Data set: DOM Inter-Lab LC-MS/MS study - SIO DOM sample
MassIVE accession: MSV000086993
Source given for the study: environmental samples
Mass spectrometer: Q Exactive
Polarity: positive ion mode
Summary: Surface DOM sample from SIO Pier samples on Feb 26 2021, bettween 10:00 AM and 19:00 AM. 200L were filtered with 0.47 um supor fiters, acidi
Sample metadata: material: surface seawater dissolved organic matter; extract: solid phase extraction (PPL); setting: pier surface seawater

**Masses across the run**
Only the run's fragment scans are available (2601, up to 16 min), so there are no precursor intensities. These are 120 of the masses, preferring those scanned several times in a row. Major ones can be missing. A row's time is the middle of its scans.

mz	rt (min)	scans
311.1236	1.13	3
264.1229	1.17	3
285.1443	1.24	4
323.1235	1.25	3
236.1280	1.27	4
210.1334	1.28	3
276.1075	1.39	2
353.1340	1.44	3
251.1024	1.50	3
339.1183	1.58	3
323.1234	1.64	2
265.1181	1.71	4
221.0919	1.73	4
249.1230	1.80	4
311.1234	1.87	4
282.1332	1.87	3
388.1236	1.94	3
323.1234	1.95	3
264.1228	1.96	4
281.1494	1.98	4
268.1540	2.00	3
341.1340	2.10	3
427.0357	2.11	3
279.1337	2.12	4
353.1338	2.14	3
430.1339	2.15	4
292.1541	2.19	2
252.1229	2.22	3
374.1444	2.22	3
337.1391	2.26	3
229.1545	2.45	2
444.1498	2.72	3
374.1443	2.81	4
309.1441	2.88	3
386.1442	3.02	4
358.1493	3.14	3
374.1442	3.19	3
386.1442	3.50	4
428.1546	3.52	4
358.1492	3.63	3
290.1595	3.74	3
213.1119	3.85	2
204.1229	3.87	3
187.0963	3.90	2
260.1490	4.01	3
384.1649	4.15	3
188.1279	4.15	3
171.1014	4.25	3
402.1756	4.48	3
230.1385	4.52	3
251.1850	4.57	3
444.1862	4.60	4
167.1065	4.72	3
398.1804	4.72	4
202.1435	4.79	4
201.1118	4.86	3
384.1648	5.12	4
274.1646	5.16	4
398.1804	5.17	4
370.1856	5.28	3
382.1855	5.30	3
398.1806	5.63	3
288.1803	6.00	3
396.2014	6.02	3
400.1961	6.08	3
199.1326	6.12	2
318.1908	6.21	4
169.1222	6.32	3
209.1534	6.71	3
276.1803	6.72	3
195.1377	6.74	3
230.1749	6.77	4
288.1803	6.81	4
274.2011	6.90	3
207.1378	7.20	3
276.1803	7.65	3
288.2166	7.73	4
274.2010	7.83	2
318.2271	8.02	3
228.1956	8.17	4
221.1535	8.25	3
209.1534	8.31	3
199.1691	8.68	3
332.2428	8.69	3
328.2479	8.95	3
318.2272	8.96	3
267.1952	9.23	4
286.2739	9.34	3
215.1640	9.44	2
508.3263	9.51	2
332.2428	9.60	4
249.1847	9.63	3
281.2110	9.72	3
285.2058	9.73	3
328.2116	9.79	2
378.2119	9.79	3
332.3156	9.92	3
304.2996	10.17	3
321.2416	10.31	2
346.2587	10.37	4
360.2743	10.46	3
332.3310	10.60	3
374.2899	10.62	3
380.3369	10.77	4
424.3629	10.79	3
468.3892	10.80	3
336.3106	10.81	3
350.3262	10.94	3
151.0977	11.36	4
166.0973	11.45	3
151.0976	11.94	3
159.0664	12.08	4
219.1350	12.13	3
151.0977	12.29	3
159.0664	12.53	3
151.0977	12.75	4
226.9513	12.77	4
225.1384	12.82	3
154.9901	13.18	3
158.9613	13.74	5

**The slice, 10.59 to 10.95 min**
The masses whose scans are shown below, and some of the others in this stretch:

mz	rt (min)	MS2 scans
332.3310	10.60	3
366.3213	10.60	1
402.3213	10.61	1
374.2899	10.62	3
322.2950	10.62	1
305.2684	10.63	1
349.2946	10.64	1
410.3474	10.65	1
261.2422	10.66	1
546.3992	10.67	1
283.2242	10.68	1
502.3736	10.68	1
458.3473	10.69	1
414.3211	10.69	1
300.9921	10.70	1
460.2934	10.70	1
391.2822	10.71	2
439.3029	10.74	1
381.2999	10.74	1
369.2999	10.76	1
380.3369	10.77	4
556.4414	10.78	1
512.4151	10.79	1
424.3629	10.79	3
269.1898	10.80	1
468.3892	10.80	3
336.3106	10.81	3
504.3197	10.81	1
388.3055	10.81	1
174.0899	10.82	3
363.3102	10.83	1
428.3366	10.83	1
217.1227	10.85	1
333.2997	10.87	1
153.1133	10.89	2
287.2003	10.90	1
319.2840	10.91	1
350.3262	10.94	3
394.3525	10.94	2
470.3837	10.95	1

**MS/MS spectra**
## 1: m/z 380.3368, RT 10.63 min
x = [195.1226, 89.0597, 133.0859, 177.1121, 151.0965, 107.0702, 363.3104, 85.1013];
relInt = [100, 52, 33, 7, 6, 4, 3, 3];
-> [M+NH4]+ of C20H42O5; a weak lead is 3,6,9,12-Tetraoxatetracosan-1-ol, CCCCCCCCCCCCOCCOCCOCCOCCO or something close to it. (p = 0.69). Likely class: Organooxygen compounds.
Peak assignments: 107.0702 C4H11O3+; 151.0965 C6H15O4+; 195.1226 C8H19O5+

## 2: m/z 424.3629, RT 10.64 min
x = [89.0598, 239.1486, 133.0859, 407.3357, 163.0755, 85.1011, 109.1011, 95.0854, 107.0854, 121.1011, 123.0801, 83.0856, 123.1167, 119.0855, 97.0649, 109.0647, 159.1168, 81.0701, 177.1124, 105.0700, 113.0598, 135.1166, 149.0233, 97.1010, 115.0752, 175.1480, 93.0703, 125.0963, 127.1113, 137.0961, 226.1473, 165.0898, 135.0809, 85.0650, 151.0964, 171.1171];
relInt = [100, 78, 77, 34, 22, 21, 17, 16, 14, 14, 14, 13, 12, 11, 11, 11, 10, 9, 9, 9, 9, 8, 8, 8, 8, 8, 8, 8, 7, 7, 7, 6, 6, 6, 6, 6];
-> [M+NH4]+ of C22H46O6; probably Laureth-5, CCCCCCCCCCCCOCCOCCOCCOCCOCCO or a near isomer. (p = 0.75). Likely class: Organooxygen compounds.
Peak assignments: 81.0701 C6H9+; 83.0856 C6H11+; 85.0650 C5H9O+; 85.1011 C6H13+; 93.0703 C7H9+; 95.0854 C7H11+; 97.0649 C6H9O+; 97.1010 C7H13+; 105.0700 C8H9+; 107.0854 C8H11+; 109.0647 C7H9O+; 109.1011 C8H13+; 113.0598 C6H9O2+; 115.0752 C6H11O2+; 119.0855 C9H11+; 123.1167 C9H15+; 125.0963 C8H13O+; 127.1113 C8H15O+; 135.0809 C9H11O+; 135.1166 C10H15+; 137.0961 C9H13O+; 151.0964 C6H15O4+; 159.1168 C12H15+; 171.1171 C13H15+; 175.1480 C13H19+; 239.1486 C10H23O6+; 407.3357 C22H47O6+ (loss of NH3)

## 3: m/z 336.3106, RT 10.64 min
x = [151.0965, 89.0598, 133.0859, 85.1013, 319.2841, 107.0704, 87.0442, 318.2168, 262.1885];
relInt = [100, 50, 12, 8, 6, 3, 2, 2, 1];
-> [M+NH4]+ of C18H38O4; probably Triethylene Glycol Monododecyl Ether, CCCCCCCCCCCCOCCOCCOCCO or a near isomer. (p = 0.72). Likely class: Organooxygen compounds.
Peak assignments: 85.1013 C6H13+; 151.0965 C6H15O4+; 319.2841 C18H39O4+ (loss of NH3)

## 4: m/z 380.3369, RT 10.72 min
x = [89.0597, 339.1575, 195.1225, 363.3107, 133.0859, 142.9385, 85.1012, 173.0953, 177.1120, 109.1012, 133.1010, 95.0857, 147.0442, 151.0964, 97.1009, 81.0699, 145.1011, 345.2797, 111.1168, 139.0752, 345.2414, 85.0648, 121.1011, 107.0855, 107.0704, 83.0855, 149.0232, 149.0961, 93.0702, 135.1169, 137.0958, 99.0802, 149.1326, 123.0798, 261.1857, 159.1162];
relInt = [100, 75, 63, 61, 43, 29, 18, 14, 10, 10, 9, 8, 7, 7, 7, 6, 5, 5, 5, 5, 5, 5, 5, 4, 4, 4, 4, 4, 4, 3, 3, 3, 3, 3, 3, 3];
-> [M+NH4]+ of C20H42O5; a weak lead is 3,6,9,12-Tetraoxatetracosan-1-ol, CCCCCCCCCCCCOCCOCCOCCOCCO or something close to it. (p = 0.57). Likely class: Organooxygen compounds.
Peak assignments: 81.0699 C6H9+; 85.0648 C5H9O+; 85.1012 C6H13+; 95.0857 C7H11+; 97.1009 C7H13+; 107.0704 C4H11O3+; 107.0855 C8H11+; 109.1012 C8H13+; 111.1168 C8H15+; 133.1010 C10H13+; 139.0752 C8H11O2+; 145.1011 C11H13+; 151.0964 C6H15O4+; 195.1225 C8H19O5+; 363.3107 C20H43O5+ (loss of NH3)

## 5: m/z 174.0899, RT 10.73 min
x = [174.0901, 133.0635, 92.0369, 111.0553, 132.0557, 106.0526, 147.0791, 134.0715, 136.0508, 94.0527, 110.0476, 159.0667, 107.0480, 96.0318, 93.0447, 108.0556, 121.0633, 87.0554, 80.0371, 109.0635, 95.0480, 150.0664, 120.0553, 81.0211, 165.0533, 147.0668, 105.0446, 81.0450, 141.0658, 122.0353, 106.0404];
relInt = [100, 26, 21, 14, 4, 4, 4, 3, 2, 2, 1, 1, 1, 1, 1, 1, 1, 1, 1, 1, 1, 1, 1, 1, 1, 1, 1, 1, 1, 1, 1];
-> Mass differences fit HCN to 147.0791. Small ions: 159.0667 C8H7N4+, 134.0715 C7H8N3+, 132.0557 C7H6N3+. Formula: undetermined. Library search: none.

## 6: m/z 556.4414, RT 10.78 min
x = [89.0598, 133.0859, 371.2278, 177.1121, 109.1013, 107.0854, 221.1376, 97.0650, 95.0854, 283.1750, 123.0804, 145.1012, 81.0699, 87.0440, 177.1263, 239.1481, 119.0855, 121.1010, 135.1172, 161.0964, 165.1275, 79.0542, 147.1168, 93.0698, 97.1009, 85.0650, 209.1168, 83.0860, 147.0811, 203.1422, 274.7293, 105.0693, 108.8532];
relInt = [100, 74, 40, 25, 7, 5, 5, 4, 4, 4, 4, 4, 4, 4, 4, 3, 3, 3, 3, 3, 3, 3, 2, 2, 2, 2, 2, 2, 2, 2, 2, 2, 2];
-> [M+NH4]+ of C28H58O9; probably Octaethylene glycol monododecyl ether, CCCCCCCCCCCCOCCOCCOCCOCCOCCOCCOCCOCCO or a near isomer. (p = 0.73). Likely class: Organooxygen compounds.
Peak assignments: 89.0598 C4H9O2+; 95.0854 C7H11+; 97.0650 C6H9O+; 107.0854 C8H11+; 109.1013 C8H13+; 133.0859 C6H13O3+; 177.1121 C8H17O4+; 221.1376 C10H21O5+; 283.1750 C12H27O7+; 371.2278 C16H35O9+

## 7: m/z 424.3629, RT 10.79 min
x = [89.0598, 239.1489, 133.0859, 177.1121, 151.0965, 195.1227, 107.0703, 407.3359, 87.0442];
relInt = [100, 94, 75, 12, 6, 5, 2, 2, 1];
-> [M+NH4]+ of C22H46O6; probably Laureth-5, CCCCCCCCCCCCOCCOCCOCCOCCOCCO or a near isomer. (p = 0.78). Likely class: Organooxygen compounds.
Candidates for C22H46O6 [M+NH4]+, with the chance of each: Laureth-5, CCCCCCCCCCCCOCCOCCOCCOCCOCCO (0.49); CCCCCCCCCCC(C)OCCOCCOCCOCCOCCO (0.17); CCCCCCCCCC(CC)OCCOCCOCCOCCOCCO (0.09); CCCCCCCC(CCCC)OCCOCCOCCOCCOCCO (0.04); something else (0.21)
Peak assignments: 151.0965 C6H15O4+; 195.1227 C8H19O5+; 239.1489 C10H23O6+

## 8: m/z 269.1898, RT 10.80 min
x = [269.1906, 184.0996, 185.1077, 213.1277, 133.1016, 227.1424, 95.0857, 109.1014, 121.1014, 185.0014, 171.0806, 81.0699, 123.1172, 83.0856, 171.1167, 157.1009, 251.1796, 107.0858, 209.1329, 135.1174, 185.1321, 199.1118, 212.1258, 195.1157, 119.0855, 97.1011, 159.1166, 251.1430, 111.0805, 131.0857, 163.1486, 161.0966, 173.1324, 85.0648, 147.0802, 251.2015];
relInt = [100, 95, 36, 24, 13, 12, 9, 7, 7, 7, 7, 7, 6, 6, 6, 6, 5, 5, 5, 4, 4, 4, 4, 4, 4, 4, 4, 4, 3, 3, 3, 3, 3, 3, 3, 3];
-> Best ion formula, uncertain: C19H25O+.

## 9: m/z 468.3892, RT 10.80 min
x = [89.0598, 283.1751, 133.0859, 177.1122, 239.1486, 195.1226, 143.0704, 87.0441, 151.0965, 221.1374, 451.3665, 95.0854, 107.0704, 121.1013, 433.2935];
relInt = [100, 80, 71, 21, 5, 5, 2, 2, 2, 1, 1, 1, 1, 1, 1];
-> Likely formula C24H50O7 ([M+NH4]+, ion C24H54NO7+). (p = 0.84). Likely class: Organooxygen compounds.
Candidates for C24H50O7 [M+NH4]+, with the chance of each: Hexaethylene glycol monododecyl ether, CCCCCCCCCCCCOCCOCCOCCOCCOCCOCCO (0.38); CCCCCCCCCCC(C)OCCOCCOCCOCCOCCOCCO (in silico) (0.05); something else (0.57)
Peak assignments: 195.1226 C8H19O5+; 239.1486 C10H23O6+; 283.1751 C12H27O7+

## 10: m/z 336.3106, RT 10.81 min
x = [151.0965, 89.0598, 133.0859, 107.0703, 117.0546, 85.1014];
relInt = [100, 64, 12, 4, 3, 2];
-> [M+NH4]+ of C18H38O4; probably Triethylene Glycol Monododecyl Ether, CCCCCCCCCCCCOCCOCCOCCO or a near isomer. (p = 0.71). Likely class: Organooxygen compounds.
Peak assignments: 151.0965 C6H15O4+

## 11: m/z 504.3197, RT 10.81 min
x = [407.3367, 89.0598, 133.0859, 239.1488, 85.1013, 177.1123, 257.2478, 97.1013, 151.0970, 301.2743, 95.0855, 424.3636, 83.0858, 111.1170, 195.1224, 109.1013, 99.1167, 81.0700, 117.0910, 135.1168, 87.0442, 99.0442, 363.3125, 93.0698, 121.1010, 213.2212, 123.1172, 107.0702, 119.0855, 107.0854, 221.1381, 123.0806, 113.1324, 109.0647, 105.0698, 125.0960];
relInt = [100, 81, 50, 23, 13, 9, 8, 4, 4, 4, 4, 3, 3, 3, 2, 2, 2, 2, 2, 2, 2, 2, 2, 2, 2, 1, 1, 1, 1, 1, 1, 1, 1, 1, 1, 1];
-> [M+NH4]+ of C22H46O9S; probably C12-alkyl-5-ethoxy-sulfate, CCCCCCCCCCCCOCCOCCOCCOCCOCCOS(=O)(=O)O or a near isomer. (p = 0.74). Likely class: Organic sulfuric acids and derivatives.
Peak assignments: 85.1013 C6H13+; 89.0598 C4H9O2+; 97.1013 C7H13+; 133.0859 C6H13O3+; 177.1123 C8H17O4+; 239.1488 C10H23O6+; 257.2478 C16H33O2+; 407.3367 C22H47O6+ (loss of H3NO3S)

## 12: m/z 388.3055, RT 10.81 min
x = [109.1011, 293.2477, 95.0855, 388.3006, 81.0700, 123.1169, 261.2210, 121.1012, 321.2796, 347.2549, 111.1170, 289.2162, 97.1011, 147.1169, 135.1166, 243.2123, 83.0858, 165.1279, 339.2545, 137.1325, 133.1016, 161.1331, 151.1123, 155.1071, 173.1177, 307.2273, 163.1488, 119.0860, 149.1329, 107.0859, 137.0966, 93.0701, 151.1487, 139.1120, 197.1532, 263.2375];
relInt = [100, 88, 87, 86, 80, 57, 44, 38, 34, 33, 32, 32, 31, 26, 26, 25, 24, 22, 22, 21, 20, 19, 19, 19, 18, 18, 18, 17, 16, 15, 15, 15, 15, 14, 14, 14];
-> Ranked ion formulas (unconfirmed): C21H42NO5+ 0.82. Assuming C21H42NO5+: fragments: 307.2273 C19H31O3+, 293.2477 C19H33O2+, 289.2162 C19H29O2+, 263.2375 C18H31O+, 261.2210 C18H29O+, 197.1532 C12H21O2+, 173.1177 C9H17O3+, 165.1279 C11H17O+, 163.1488 C12H19+, 161.1331 C12H17+, 155.1071 C9H15O2+, 151.1487 C11H19+, 151.1123 C10H15O+, 149.1329 C11H17+, 147.1169 C11H15+, 139.1120 C9H15O+, 137.1325 C10H17+, 137.0966 C9H13O+, 135.1166 C10H15+, 133.1016 C10H13+, 123.1169 C9H15+, 119.0860 C9H11+, 111.1170 C8H15+, 109.1011 C8H13+, 107.0859 C8H11+, 97.1011 C7H13+, 95.0855 C7H11+, 93.0701 C7H9+, 83.0858 C6H11+, 81.0700 C6H9+. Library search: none. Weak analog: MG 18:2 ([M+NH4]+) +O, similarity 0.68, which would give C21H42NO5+.

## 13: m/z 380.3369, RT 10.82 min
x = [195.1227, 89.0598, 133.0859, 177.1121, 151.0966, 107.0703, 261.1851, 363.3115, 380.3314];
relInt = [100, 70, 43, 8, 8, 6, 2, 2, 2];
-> [M+NH4]+ of C20H42O5; a weak lead is 3,6,9,12-Tetraoxatetracosan-1-ol, CCCCCCCCCCCCOCCOCCOCCOCCO or something close to it. (p = 0.69). Likely class: Organooxygen compounds.
Peak assignments: 107.0703 C4H11O3+; 151.0966 C6H15O4+; 195.1227 C8H19O5+

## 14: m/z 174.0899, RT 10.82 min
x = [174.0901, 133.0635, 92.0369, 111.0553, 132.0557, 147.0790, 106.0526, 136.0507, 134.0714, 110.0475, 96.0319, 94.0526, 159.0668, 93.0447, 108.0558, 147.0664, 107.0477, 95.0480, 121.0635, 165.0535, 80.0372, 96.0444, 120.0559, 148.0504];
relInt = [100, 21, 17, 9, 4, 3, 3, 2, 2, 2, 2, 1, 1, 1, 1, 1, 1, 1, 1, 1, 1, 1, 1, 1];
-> Mass differences fit HCN to 147.0790. Small ions: 159.0668 C8H7N4+, 134.0714 C7H8N3+, 132.0557 C7H6N3+. Formula: undetermined. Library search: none.

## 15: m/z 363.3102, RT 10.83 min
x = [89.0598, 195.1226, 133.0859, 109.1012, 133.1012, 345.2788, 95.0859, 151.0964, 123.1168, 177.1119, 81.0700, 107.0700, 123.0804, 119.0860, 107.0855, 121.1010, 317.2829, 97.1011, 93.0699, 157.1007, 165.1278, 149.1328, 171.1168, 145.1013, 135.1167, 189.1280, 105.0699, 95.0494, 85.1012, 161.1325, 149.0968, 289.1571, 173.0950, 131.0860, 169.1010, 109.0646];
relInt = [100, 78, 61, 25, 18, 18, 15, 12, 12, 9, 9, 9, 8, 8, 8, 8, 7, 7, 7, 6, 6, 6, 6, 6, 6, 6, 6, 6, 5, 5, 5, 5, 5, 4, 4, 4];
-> This mass peaks at the same time as that of scan 1, and the two masses fit one molecule, C20H42O5, as [M+NH4]+ there and [M+H]+ here. [M+H]+ of C20H42O5; a weak lead is 3,6,9,12-Tetraoxatetracosan-1-ol, CCCCCCCCCCCCOCCOCCOCCOCCO or something close to it. (p = 0.56). Likely class: Organooxygen compounds.
Candidates for C20H42O5 [M+H]+, with the chance of each: 3,6,9,12-Tetraoxatetracosan-1-ol, CCCCCCCCCCCCOCCOCCOCCOCCO (0.29); 2-[2-[2-[2-(3-methylundecoxy)ethoxy]ethoxy]ethoxy]ethanol, CCCCCCCCC(C)CCOCCOCCOCCOCCO (0.03); something else (0.68)
Peak assignments: 81.0700 C6H9+; 85.1012 C6H13+; 93.0699 C7H9+; 95.0494 C6H7O+; 95.0859 C7H11+; 97.1011 C7H13+; 105.0699 C8H9+; 107.0700 C4H11O3+; 107.0855 C8H11+; 109.0646 C7H9O+; 109.1012 C8H13+; 119.0860 C9H11+; 123.1168 C9H15+; 131.0860 C10H11+; 133.1012 C10H13+; 135.1167 C10H15+; 145.1013 C11H13+; 149.0968 C10H13O+; 149.1328 C11H17+; 151.0964 C6H15O4+; 161.1325 C12H17+; 165.1278 C11H17O+; 195.1226 C8H19O5+

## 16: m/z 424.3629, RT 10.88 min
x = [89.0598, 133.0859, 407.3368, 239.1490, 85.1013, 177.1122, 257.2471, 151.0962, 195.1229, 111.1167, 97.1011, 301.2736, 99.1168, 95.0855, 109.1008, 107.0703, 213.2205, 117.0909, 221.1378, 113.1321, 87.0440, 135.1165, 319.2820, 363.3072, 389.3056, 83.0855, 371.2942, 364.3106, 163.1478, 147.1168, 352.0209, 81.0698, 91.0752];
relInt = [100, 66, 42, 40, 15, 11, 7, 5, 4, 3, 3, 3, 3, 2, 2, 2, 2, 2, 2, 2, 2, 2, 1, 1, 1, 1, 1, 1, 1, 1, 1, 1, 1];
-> [M+NH4]+ of C22H46O6; probably Laureth-5, CCCCCCCCCCCCOCCOCCOCCOCCOCCO or a near isomer. (p = 0.82). Likely class: Organooxygen compounds.
Peak assignments: 85.1013 C6H13+; 151.0962 C6H15O4+; 239.1490 C10H23O6+; 407.3368 C22H47O6+ (loss of NH3)

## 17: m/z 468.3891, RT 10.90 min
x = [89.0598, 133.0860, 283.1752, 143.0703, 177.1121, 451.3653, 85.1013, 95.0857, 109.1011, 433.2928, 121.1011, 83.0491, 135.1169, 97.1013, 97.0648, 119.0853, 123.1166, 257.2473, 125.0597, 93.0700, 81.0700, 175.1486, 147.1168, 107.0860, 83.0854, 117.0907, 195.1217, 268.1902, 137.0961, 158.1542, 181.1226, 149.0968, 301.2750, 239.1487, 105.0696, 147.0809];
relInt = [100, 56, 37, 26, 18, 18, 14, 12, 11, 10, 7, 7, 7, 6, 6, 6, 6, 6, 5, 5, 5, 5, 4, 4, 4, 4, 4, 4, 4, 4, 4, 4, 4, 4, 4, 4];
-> Likely formula C24H50O7 ([M+NH4]+, ion C24H54NO7+). (p = 0.76). Likely class: Organooxygen compounds.
Candidates for C24H50O7 [M+NH4]+, with the chance of each: Hexaethylene glycol monododecyl ether, CCCCCCCCCCCCOCCOCCOCCOCCOCCOCCO (0.38); CCCCCCCCCCC(C)OCCOCCOCCOCCOCCOCCO (in silico) (0.05); something else (0.57)
Peak assignments: 81.0700 C6H9+; 83.0491 C5H7O+; 83.0854 C6H11+; 85.1013 C6H13+; 93.0700 C7H9+; 95.0857 C7H11+; 97.0648 C6H9O+; 97.1013 C7H13+; 107.0860 C8H11+; 109.1011 C8H13+; 117.0907 C6H13O2+; 119.0853 C9H11+; 123.1166 C9H15+; 125.0597 C7H9O2+; 135.1169 C10H15+; 143.0703 C7H11O3+; 147.1168 C11H15+; 175.1486 C13H19+; 257.2473 C16H33O2+; 283.1752 C12H27O7+

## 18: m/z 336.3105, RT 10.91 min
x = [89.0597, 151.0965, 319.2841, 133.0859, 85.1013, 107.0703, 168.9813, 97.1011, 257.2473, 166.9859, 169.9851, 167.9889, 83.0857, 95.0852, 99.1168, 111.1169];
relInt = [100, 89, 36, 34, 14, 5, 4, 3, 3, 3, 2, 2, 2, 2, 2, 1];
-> [M+NH4]+ of C18H38O4; probably Triethylene Glycol Monododecyl Ether, CCCCCCCCCCCCOCCOCCOCCO or a near isomer. (p = 0.72). Likely class: Organooxygen compounds.
Peak assignments: 85.1013 C6H13+; 107.0703 C4H11O3+; 151.0965 C6H15O4+; 319.2841 C18H39O4+ (loss of NH3)

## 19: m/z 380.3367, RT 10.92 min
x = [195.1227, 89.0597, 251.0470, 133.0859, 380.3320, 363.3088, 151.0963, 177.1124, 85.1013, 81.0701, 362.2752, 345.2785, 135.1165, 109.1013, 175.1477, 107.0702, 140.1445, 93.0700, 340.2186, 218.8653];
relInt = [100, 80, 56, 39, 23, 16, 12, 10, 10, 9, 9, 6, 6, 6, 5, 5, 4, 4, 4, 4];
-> [M+NH4]+ of C20H42O5; probably 3,6,9,12-Tetraoxatetracosan-1-ol, CCCCCCCCCCCCOCCOCCOCCOCCO or a near isomer. (p = 0.71). Likely class: Organooxygen compounds.
Peak assignments: 81.0701 C6H9+; 85.1013 C6H13+; 93.0700 C7H9+; 107.0702 C4H11O3+; 109.1013 C8H13+; 135.1165 C10H15+; 151.0963 C6H15O4+; 175.1477 C13H19+; 195.1227 C8H19O5+

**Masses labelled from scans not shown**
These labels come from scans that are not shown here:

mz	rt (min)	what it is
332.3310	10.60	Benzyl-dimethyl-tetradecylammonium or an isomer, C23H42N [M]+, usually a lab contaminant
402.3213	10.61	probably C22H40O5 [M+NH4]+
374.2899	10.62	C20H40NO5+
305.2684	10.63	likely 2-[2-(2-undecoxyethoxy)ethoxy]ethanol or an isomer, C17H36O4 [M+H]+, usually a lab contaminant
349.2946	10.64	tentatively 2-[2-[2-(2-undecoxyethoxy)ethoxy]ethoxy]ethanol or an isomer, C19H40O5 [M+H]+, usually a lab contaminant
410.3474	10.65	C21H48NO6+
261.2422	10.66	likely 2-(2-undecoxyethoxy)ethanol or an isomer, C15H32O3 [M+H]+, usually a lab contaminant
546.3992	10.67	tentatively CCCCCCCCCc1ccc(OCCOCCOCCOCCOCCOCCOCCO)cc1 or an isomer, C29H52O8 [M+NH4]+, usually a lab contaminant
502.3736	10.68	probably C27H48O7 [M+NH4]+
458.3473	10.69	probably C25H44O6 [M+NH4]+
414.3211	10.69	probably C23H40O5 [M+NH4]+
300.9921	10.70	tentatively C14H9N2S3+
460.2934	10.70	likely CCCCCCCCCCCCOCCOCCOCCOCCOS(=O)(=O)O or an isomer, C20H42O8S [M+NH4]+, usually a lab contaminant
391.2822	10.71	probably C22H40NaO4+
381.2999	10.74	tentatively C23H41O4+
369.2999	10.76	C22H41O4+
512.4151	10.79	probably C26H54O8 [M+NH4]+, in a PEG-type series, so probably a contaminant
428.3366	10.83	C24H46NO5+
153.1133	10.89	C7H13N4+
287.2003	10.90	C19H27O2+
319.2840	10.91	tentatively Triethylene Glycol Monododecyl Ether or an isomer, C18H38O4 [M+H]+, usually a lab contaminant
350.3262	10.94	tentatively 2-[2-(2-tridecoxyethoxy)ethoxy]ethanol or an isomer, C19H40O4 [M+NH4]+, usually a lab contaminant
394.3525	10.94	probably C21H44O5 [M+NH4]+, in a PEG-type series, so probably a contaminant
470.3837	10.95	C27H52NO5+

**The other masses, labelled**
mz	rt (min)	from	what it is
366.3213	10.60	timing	probably [M+NH4]+ of the molecule that gives 349.2946 (C19H40O5), usually a lab contaminant
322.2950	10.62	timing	probably [M+NH4]+ of the molecule that gives 305.2684 (likely 2-[2-(2-undecoxyethoxy)ethoxy]ethanol or an isomer), usually a lab contaminant
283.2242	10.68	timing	probably [M+Na]+ of the molecule that gives 261.2422 (likely 2-(2-undecoxyethoxy)ethanol or an isomer), usually a lab contaminant
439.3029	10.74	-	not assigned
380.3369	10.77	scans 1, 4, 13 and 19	likely 3,6,9,12-Tetraoxatetracosan-1-ol or an isomer, C20H42O5 [M+NH4]+, usually a lab contaminant
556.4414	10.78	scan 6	likely Octaethylene glycol monododecyl ether or an isomer, C28H58O9 [M+NH4]+, usually a lab contaminant
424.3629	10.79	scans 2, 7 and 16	likely Laureth-5 or an isomer, C22H46O6 [M+NH4]+, usually a lab contaminant
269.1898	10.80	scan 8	tentatively C19H25O+
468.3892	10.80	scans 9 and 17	probably C24H50O7 [M+NH4]+, in a PEG-type series, so probably a contaminant
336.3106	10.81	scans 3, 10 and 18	likely Triethylene Glycol Monododecyl Ether or an isomer, C18H38O4 [M+NH4]+, usually a lab contaminant
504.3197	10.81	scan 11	likely C12-alkyl-5-ethoxy-sulfate or an isomer, C22H46O9S [M+NH4]+, usually a lab contaminant
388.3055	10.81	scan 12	not assigned
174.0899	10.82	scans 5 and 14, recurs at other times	not assigned (perhaps background, or a peak's tail)
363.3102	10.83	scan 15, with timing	probably [M+H]+ of the molecule that gives 380.3369 (likely 3,6,9,12-Tetraoxatetracosan-1-ol or an isomer), usually a lab contaminant
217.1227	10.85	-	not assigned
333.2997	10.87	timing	probably [M+H]+ of the molecule that gives 350.3262 (tentatively 2-[2-(2-tridecoxyethoxy)ethoxy]ethanol or an isomer), usually a lab contaminant

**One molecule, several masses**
- At 10.63 min, 2 masses probably come from one molecule, likely 2-[2-(2-undecoxyethoxy)ethoxy]ethanol or an isomer (C17H36O4), usually a lab contaminant: 305.2684 [M+H]+ and 322.2950 [M+NH4]+.
- At 10.64 min, 2 masses probably come from one molecule, tentatively 2-[2-[2-(2-undecoxyethoxy)ethoxy]ethoxy]ethanol or an isomer (C19H40O5), usually a lab contaminant: 349.2946 [M+H]+ and 366.3213 [M+NH4]+.
- At 10.66 min, 2 masses probably come from one molecule, likely 2-(2-undecoxyethoxy)ethanol or an isomer (C15H32O3), usually a lab contaminant: 261.2422 [M+H]+ and 283.2242 [M+Na]+.
- At 10.77 min, 2 masses probably come from one molecule, likely 3,6,9,12-Tetraoxatetracosan-1-ol or an isomer (C20H42O5), usually a lab contaminant: 380.3369 [M+NH4]+ and 363.3102 [M+H]+.
- At 10.94 min, 2 masses probably come from one molecule, tentatively 2-[2-(2-tridecoxyethoxy)ethoxy]ethanol or an isomer (C19H40O4), usually a lab contaminant: 350.3262 [M+NH4]+ and 333.2997 [M+H]+.